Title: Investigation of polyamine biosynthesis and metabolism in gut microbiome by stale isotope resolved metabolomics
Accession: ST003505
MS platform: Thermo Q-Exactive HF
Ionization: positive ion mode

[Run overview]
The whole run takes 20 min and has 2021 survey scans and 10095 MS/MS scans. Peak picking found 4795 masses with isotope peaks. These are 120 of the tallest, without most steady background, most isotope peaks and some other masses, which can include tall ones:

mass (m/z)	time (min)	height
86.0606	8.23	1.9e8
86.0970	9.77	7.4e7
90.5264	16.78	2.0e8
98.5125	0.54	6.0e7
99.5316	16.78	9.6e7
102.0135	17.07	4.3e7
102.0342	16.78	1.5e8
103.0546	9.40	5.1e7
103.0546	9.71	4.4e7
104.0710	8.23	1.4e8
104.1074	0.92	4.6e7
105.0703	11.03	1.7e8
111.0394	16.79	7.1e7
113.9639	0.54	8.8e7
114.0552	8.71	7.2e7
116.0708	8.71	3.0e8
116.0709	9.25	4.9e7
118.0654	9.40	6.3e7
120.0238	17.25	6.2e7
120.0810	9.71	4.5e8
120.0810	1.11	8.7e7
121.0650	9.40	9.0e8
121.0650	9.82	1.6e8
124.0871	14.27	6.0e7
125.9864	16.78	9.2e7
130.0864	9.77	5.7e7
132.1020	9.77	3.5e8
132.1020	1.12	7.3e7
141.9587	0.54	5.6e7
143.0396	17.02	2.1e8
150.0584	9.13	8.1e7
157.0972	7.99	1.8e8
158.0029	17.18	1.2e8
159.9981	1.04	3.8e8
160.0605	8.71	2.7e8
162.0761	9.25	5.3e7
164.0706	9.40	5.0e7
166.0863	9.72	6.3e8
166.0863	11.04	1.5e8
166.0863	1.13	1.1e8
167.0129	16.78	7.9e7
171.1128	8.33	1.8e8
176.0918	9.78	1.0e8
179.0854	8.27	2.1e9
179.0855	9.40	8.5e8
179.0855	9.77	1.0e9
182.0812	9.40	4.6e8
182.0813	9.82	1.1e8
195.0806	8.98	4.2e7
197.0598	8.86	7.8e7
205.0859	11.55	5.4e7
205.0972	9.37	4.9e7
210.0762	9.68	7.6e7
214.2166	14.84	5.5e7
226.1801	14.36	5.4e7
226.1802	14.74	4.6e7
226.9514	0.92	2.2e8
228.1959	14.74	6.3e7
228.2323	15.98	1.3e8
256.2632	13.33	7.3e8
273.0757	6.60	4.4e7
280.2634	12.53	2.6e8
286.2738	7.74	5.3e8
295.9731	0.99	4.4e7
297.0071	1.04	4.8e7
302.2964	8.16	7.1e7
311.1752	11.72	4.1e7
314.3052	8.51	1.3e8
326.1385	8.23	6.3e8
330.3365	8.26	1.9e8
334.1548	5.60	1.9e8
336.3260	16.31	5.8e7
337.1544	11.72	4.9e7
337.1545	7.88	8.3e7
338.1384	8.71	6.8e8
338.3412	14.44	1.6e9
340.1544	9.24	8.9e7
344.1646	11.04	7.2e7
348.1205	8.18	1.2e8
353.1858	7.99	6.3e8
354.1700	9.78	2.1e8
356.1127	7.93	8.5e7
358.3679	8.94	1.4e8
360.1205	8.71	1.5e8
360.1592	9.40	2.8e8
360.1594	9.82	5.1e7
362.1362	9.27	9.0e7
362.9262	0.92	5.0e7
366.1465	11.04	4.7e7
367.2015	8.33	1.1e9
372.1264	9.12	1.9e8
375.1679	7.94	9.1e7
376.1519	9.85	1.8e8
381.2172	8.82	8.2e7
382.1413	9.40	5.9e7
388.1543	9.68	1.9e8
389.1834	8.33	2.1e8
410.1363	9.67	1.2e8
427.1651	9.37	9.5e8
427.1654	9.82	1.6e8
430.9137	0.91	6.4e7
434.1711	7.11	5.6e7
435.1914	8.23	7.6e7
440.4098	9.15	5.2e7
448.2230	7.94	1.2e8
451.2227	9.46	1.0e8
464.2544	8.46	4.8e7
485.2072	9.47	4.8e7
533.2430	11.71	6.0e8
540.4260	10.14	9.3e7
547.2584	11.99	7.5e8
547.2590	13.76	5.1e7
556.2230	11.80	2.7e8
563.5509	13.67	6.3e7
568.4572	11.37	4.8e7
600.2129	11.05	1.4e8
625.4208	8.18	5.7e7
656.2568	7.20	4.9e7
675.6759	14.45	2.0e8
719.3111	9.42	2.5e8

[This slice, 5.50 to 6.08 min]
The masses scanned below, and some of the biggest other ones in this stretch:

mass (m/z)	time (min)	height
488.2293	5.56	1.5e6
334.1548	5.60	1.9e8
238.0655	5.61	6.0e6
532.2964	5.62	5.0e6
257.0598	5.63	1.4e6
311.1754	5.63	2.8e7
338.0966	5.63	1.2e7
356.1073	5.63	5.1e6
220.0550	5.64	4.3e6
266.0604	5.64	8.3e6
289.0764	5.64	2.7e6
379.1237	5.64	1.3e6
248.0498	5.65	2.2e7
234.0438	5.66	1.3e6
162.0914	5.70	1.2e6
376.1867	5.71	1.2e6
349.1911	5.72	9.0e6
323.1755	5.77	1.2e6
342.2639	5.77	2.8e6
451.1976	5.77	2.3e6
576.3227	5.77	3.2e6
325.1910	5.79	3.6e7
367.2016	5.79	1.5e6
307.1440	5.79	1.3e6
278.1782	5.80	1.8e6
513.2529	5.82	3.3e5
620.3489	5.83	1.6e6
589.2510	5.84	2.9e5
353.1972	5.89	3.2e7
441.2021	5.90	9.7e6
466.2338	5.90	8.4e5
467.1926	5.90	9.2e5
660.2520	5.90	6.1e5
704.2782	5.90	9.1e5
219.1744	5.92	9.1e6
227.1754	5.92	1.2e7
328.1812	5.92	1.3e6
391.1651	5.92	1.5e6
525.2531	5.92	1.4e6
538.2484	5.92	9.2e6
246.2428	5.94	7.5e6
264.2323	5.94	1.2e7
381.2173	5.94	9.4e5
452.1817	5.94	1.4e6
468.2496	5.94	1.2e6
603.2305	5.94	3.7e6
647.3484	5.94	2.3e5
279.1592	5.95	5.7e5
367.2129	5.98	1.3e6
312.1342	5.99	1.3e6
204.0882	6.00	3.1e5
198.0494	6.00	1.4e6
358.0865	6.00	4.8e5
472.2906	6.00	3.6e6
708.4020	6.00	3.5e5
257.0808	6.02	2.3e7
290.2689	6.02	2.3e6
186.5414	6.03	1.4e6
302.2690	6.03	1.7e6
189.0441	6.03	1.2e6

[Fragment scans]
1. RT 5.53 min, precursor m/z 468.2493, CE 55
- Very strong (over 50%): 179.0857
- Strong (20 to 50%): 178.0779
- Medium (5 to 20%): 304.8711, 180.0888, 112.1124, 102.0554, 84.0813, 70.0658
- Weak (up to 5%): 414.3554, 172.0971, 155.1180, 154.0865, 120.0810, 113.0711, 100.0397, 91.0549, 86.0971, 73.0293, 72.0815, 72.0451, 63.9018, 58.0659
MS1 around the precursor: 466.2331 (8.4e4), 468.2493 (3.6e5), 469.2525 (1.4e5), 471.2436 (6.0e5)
C26H34N3O5+; most likely C26H33N3O5 as [M+H]+. No structure assigned.
Fragment ions: 70.0658 C4H8N+; 84.0813 C5H10N+; 102.0554 C4H8NO2+; 112.1124 C7H14N+; 155.1180 C8H15N2O+; 178.0779 C14H10+•; 179.0857 C14H11+

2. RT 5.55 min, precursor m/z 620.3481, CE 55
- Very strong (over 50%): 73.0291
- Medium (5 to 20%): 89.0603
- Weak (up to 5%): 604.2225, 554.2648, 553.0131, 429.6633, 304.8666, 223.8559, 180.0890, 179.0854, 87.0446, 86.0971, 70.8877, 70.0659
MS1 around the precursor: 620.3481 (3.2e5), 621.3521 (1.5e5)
Low-mass fragments fit 89.0603 C4H9O2+, 73.0291 C3H5O2+. Formula candidates: C39H46N3O4+, score 0.34. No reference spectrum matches.

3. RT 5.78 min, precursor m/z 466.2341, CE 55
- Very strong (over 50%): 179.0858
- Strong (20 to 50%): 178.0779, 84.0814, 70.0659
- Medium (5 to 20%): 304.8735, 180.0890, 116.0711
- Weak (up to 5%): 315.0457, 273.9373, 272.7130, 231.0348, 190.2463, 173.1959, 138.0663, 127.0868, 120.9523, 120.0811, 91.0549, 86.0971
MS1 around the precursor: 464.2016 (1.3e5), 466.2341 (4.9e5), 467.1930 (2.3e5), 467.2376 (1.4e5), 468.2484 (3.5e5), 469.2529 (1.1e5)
C26H32N3O5+; most likely C26H31N3O5 as [M+H]+. No structure assigned. Likely class: Fluorenes.
Ranked candidates for C26H31N3O5 [M+H]+: NCCCCC(NC(=O)OCC1c2ccccc2-c2ccccc21)C(=O)N1CCCC1C(=O)O (in silico): 0.13; other: 0.87
Fragment ions: 70.0659 C4H8N+; 84.0814 C5H10N+; 116.0711 C5H10NO2+; 178.0779 C14H10+•; 179.0858 C14H11+

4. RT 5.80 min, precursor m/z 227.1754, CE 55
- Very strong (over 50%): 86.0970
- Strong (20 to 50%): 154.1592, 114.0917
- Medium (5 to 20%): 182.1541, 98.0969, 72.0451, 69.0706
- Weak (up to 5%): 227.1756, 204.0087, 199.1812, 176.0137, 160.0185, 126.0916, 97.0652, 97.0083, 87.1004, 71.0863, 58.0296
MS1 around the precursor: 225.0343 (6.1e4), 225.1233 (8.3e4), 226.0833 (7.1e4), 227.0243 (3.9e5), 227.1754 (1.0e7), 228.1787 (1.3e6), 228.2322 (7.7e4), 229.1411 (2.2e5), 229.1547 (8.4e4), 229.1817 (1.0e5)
The ion is C12H23N2O2+. Likely class: Carboxylic acids and derivatives.
Fragment ions: 69.0706 C5H9+; 72.0451 C3H6NO+; 86.0970 C5H12N+; 98.0969 C6H12N+; 114.0917 C6H12NO+; 154.1592 C10H20N+; 182.1541 C11H20NO+; 227.1756 precursor

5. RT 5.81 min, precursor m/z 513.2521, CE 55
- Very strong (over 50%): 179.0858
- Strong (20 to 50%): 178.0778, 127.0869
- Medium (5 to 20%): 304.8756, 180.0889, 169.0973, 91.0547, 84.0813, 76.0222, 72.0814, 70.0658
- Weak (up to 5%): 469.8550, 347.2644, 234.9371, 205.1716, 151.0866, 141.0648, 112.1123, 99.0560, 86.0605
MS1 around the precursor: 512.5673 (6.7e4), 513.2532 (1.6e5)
Low-mass fragments fit 127.0869 C6H11N2O+, 91.0547 C7H7+, 84.0813 C5H10N+, 72.0814 C4H10N+, 70.0658 C4H8N+. No confident formula. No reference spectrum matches.

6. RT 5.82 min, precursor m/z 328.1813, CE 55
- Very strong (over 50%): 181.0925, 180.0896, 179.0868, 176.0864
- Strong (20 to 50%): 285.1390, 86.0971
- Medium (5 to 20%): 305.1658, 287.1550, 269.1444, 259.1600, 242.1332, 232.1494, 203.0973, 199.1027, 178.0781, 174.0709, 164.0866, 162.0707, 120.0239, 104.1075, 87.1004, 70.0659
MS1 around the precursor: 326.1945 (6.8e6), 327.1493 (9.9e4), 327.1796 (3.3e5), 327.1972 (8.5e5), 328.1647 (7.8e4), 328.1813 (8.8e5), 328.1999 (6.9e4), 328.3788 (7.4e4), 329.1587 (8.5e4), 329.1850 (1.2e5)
Low-mass fragments fit 104.1075 C5H14NO+, 86.0971 C5H12N+, 70.0659 C4H8N+. Possible markers: 86.0971 (leucine or isoleucine immonium). No confident formula. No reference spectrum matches.

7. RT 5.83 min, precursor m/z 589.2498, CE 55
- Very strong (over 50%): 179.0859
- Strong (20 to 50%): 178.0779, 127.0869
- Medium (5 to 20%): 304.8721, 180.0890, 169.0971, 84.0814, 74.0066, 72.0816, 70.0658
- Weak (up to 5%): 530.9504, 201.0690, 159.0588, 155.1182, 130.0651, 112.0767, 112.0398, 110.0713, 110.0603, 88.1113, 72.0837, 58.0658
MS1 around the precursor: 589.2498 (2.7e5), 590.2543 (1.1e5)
Low-mass fragments fit 127.0869 C6H11N2O+, 84.0814 C5H10N+, 70.0658 C4H8N+. No confident formula. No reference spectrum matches.

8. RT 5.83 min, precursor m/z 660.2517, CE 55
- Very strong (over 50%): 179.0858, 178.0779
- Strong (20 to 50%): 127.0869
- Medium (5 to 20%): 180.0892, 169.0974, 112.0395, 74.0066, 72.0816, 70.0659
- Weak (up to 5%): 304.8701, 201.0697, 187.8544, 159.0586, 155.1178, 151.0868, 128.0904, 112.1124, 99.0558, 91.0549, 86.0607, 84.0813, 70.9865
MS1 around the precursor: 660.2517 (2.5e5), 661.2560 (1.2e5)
Formula candidates: C29H36F2N9O5S+, score 0.88. The first would be C29H35F2N9O5S as [M+H]+. Under C29H36F2N9O5S+: fragment formulas: 178.0779 C9H9FN3+, 169.0974 C8H13N2O2+, 127.0869 C6H11N2O+, 112.0395 C5H6NO2+, 84.0813 C5H10N+, 74.0066 C2H4NS+, 72.0816 C4H10N+, 70.0659 C4H8N+. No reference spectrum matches.

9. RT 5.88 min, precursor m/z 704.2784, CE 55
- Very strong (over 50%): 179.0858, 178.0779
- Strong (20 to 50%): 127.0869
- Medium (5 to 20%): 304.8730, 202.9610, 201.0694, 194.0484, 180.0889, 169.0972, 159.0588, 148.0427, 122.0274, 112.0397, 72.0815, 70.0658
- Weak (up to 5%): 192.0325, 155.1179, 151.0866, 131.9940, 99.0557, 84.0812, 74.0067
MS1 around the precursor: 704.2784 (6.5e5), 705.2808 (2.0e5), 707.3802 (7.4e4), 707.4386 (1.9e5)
Low-mass fragments fit 127.0869 C6H11N2O+, 112.0397 C5H6NO2+, 72.0815 C4H10N+, 70.0658 C4H8N+. No confident formula. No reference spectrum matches.

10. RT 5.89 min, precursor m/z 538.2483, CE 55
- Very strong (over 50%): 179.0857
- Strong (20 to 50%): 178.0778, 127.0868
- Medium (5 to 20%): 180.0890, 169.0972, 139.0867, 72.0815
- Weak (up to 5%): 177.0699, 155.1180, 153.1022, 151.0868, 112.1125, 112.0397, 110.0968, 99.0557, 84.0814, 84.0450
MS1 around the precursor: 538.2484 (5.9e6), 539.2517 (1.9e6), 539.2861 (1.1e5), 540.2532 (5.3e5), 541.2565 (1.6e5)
Best formula C27H33FN7O2P as [M+H]+; not identified further.

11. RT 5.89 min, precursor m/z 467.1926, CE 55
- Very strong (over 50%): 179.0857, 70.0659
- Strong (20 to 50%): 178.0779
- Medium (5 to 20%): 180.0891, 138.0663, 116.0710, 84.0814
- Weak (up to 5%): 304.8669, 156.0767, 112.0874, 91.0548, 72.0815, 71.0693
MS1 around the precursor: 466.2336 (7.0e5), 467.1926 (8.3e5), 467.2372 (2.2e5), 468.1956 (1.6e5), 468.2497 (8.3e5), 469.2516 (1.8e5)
Low-mass fragments fit 116.0710 C5H10NO2+, 84.0814 C5H10N+, 70.0659 C4H8N+. Possible markers: 84.0814 (lysine or pipecolate immonium), 70.0659 (proline immonium). No confident formula. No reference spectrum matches.

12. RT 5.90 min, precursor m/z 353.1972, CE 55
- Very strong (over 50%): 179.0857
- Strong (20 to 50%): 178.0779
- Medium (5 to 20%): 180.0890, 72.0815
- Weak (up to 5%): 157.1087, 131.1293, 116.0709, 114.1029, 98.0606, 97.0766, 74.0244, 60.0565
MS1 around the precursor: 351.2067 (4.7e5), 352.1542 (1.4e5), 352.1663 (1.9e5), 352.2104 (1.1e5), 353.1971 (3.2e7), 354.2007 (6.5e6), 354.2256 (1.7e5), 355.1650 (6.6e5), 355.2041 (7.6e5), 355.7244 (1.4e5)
C20H25N4O2+; most likely C20H24N4O2 as [M+H]+. No structure assigned.
Ranked candidates for C20H24N4O2 [M+H]+: N=C(N)NCCCCNC(=O)OCC1c2ccccc2-c2ccccc21 (in silico): 0.22; other: 0.78
Fragment ions: 72.0815 C4H10N+; 178.0779 C14H10+•; 179.0857 C14H11+

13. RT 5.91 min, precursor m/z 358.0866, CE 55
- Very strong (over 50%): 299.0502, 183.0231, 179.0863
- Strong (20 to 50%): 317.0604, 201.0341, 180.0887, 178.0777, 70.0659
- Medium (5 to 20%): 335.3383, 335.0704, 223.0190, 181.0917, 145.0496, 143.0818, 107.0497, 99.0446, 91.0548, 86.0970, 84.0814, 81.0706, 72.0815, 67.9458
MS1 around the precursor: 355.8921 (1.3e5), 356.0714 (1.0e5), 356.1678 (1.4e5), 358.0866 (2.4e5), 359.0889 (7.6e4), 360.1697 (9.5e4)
Low-mass fragments fit 143.0818 C6H11N2O2+, 107.0497 C7H7O+, 99.0446 C5H7O2+, 91.0548 C7H7+, 86.0970 C5H12N+, 84.0814 C5H10N+, 81.0706 C6H9+, 72.0815 C4H10N+, 70.0659 C4H8N+. Possible markers: 86.0970 (leucine or isoleucine immonium), 70.0659 (proline immonium). No confident formula. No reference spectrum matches.

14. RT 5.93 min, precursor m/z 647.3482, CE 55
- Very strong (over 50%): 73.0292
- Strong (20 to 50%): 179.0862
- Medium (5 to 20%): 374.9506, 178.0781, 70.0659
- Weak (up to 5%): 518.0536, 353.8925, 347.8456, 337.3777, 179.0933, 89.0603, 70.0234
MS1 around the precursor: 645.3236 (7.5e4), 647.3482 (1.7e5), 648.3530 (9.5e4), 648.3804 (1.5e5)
Low-mass fragments fit 73.0292 C3H5O2+, 70.0659 C4H8N+. Formula candidates: C41H47N2O5+, score 0.40. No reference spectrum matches.

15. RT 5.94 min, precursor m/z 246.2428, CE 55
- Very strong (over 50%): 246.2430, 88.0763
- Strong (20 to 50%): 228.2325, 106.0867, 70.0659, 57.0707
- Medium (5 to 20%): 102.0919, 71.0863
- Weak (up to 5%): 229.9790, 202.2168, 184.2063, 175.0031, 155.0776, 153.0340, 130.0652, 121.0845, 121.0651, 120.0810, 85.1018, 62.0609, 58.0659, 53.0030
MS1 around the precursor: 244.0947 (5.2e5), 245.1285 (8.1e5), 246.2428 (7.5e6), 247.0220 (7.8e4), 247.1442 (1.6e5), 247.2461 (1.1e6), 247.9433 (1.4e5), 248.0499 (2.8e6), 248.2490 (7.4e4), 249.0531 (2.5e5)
The ion is C14H32NO2+.
Fragment ions: 57.0707 C4H9+; 71.0863 C5H11+; 85.1018 C6H13+; 184.2063 C12H26N+; 202.2168 C12H28NO+; 228.2325 C14H30NO+; 246.2430 precursor

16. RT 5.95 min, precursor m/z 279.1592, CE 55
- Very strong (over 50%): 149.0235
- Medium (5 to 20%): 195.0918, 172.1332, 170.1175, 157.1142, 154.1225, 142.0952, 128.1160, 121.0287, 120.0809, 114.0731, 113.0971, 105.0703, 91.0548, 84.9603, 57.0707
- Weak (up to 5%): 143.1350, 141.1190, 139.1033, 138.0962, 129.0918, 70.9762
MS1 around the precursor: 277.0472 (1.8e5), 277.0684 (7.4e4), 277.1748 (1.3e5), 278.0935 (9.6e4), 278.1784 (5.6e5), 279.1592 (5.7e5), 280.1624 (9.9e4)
The ion is C16H23O4+. Likely class: Benzene and substituted derivatives.
Ranked candidates for C16H22O4 [M+H]+: O=C1CCC2(CC1)OOC1(O2)C2CC3CC(C2)CC1C3: 0.06; Dibutyl phthalate, CCCCOC(=O)c1ccccc1C(=O)OCCCC: 0.05; other: 0.89
Fragment ions: 57.0707 C4H9+; 91.0548 C7H7+; 105.0703 C8H9+; 113.0971 C7H13O+; 121.0287 C7H5O2+; 129.0918 C7H13O2+; 149.0235 C8H5O3+

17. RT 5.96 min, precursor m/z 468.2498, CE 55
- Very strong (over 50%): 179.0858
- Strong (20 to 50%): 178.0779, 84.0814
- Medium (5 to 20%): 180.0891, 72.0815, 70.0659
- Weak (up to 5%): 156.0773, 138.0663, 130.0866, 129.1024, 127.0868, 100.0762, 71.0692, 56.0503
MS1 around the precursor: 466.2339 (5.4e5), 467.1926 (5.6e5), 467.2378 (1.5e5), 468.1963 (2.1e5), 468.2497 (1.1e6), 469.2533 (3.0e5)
The ion is C26H34N3O5+.
Fragment ions: 70.0659 C4H8N+; 72.0815 C4H10N+; 84.0814 C5H10N+; 178.0779 C14H10+•; 179.0858 C14H11+

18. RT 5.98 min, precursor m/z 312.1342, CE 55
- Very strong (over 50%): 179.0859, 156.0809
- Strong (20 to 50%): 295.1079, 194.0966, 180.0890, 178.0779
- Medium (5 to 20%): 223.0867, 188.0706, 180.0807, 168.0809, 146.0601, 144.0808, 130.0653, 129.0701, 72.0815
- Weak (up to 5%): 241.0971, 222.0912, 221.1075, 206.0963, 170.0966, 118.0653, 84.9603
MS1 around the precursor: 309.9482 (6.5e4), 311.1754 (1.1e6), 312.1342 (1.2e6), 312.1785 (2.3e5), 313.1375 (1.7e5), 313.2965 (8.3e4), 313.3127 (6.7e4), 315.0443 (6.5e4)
Ion formula probably C17H18N3O3+.
Fragment ions: 72.0815 C4H10N+; 118.0653 C8H8N+; 129.0701 C10H9+; 130.0653 C9H8N+; 144.0808 C10H10N+; 146.0601 C9H8NO+; 156.0809 C11H10N+; 168.0809 C12H10N+; 170.0966 C12H12N+; 178.0779 C14H10+•; 179.0859 C14H11+; 188.0706 C11H10NO2+; 194.0966 C14H12N+; 221.1075 C15H13N2+; 223.0867 C14H11N2O+

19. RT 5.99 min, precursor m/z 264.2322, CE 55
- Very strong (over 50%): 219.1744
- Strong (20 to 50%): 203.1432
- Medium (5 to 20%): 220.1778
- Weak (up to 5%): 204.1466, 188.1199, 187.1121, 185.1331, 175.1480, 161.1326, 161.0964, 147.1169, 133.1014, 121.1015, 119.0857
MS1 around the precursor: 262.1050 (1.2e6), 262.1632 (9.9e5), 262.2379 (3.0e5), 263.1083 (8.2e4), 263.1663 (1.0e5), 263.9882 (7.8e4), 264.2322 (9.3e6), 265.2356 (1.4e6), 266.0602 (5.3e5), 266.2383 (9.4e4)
The ion is C17H30NO+. Likely class: Benzene and substituted derivatives.
Fragment ions: 121.1015 C9H13+; 219.1744 C15H23O+

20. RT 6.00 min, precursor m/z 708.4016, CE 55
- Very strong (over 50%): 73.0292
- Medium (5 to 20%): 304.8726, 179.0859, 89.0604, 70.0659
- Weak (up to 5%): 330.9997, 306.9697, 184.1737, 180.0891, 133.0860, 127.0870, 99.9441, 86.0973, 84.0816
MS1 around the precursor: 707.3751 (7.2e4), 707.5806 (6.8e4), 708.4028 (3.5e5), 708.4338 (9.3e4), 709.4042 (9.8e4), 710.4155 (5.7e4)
Low-mass fragments fit 89.0604 C4H9O2+, 73.0292 C3H5O2+. No confident formula. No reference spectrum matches.

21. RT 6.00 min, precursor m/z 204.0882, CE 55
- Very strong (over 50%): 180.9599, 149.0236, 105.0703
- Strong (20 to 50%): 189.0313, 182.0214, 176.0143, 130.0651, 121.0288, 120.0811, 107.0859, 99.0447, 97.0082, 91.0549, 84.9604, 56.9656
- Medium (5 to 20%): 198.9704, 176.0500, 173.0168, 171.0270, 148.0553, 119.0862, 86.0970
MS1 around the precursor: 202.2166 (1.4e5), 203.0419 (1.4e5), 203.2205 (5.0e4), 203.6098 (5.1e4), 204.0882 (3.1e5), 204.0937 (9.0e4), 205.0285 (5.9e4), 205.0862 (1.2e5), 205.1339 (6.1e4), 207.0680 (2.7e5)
Low-mass fragments fit 99.0447 C5H7O2+, 86.0970 C5H12N+. Possible markers: 86.0970 (leucine or isoleucine immonium). No confident formula. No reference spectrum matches.

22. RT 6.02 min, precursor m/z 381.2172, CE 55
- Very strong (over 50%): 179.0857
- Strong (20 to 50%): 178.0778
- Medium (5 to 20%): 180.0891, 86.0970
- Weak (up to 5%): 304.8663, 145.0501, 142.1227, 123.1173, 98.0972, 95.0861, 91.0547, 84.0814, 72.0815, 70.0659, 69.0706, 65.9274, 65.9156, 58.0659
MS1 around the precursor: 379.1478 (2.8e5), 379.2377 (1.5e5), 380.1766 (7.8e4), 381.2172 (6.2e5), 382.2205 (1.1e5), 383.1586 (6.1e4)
C23H29N2O3+; most likely C23H28N2O3 as [M+H]+. No structure assigned. Likely class: Fluorenes.
Ranked candidates for C23H28N2O3 [M+H]+: CCC(=O)NCCCCCNC(=O)OCC1c2ccccc2-c2ccccc21 (in silico): 0.21; other: 0.79
Fragment ions: 86.0970 C5H12N+; 142.1227 C8H16NO+; 178.0778 C14H10+•; 179.0857 C14H11+

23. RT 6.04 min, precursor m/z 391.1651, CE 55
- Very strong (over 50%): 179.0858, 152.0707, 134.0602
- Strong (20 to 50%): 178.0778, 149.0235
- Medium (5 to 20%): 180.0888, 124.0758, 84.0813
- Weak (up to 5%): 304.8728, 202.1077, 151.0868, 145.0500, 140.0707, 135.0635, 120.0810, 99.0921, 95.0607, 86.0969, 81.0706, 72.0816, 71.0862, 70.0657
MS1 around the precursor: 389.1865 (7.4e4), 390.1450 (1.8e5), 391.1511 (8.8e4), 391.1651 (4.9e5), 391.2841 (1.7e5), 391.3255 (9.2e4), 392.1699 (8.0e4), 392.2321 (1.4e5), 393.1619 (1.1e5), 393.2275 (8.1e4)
Ion formula probably C23H23N2O4+.
Ranked candidates for C23H22N2O4 [M+H]+: Cc1ncc(CO)c(CNC(=O)OCC2c3ccccc3-c3ccccc32)c1O (in silico): 0.13; other: 0.87
Fragment ions: 81.0706 C6H9+; 84.0813 C5H10N+; 99.0921 C5H11N2+; 124.0758 C7H10NO+; 134.0602 C8H8NO+; 149.0235 C8H5O3+; 152.0707 C8H10NO2+; 178.0778 C14H10+•; 179.0858 C14H11+; 202.1077 C9H16NO4+

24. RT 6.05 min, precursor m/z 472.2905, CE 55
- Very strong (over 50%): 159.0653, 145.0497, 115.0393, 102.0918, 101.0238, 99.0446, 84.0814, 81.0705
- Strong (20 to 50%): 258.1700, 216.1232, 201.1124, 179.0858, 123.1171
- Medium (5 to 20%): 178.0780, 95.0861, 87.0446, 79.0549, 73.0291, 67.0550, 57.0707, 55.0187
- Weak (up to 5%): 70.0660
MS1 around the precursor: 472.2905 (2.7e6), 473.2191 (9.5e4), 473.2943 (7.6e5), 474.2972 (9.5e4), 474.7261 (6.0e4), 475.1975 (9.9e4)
Ion formula probably C24H42NO8+.
Fragment ions: 55.0187 C3H3O+; 57.0707 C4H9+; 67.0550 C5H7+; 70.0660 C4H8N+; 73.0291 C3H5O2+; 79.0549 C6H7+; 81.0705 C6H9+; 84.0814 C5H10N+; 87.0446 C4H7O2+; 95.0861 C7H11+; 99.0446 C5H7O2+; 101.0238 C4H5O3+; 102.0918 C5H12NO+; 115.0393 C5H7O3+; 123.1171 C9H15+; 145.0497 C6H9O4+; 159.0653 C7H11O4+; 178.0780 C14H10+•; 179.0858 C14H11+; 201.1124 C10H17O4+; 216.1232 C10H18NO4+

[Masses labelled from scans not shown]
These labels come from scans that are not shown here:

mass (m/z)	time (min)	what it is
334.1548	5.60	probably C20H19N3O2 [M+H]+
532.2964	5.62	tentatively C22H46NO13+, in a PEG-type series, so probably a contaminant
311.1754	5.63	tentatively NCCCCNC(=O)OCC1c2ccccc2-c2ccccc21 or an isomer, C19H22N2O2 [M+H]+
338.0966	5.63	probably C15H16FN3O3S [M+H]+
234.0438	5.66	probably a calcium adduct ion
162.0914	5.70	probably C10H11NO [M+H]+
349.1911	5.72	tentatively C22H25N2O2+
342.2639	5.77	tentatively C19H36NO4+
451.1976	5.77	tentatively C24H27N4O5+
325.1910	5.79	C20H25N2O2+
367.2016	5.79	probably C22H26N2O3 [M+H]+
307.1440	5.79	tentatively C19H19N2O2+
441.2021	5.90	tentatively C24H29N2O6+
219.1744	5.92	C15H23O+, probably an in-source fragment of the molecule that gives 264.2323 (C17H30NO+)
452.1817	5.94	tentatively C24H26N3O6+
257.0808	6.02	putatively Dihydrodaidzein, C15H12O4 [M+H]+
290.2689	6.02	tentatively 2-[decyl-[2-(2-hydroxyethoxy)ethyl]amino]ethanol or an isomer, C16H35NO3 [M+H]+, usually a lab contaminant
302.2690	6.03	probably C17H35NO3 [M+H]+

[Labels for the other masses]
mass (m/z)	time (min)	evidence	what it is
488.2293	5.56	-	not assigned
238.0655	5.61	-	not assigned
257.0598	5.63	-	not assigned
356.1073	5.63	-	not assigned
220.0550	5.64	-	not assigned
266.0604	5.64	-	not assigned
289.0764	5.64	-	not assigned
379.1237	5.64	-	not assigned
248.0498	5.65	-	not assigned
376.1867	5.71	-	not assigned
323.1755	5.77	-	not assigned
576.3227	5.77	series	probably an ethoxylated polymer, one of a series with steps of C2H4O
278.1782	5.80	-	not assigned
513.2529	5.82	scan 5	not assigned
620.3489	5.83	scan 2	not assigned
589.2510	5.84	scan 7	not assigned
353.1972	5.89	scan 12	probably C20H24N4O2 [M+H]+
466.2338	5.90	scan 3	probably C26H31N3O5 [M+H]+
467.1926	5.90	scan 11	not assigned
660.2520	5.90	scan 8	not assigned
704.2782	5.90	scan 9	not assigned
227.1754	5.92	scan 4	C12H23N2O2+
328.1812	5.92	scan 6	not assigned
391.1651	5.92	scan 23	tentatively C23H23N2O4+
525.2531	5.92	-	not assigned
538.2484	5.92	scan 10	probably C27H33FN7O2P [M+H]+
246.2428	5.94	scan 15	C14H32NO2+
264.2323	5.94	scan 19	C17H30NO+
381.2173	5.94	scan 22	probably C23H28N2O3 [M+H]+
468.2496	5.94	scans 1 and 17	probably C26H33N3O5 [M+H]+
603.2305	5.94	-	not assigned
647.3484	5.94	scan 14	not assigned
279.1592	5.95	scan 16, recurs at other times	C16H23O4+ (perhaps background, or a peak's tail)
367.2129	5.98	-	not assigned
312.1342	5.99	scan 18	tentatively C17H18N3O3+
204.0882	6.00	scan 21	not assigned
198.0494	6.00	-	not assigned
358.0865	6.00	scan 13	not assigned
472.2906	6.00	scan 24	tentatively C24H42NO8+
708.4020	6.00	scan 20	not assigned
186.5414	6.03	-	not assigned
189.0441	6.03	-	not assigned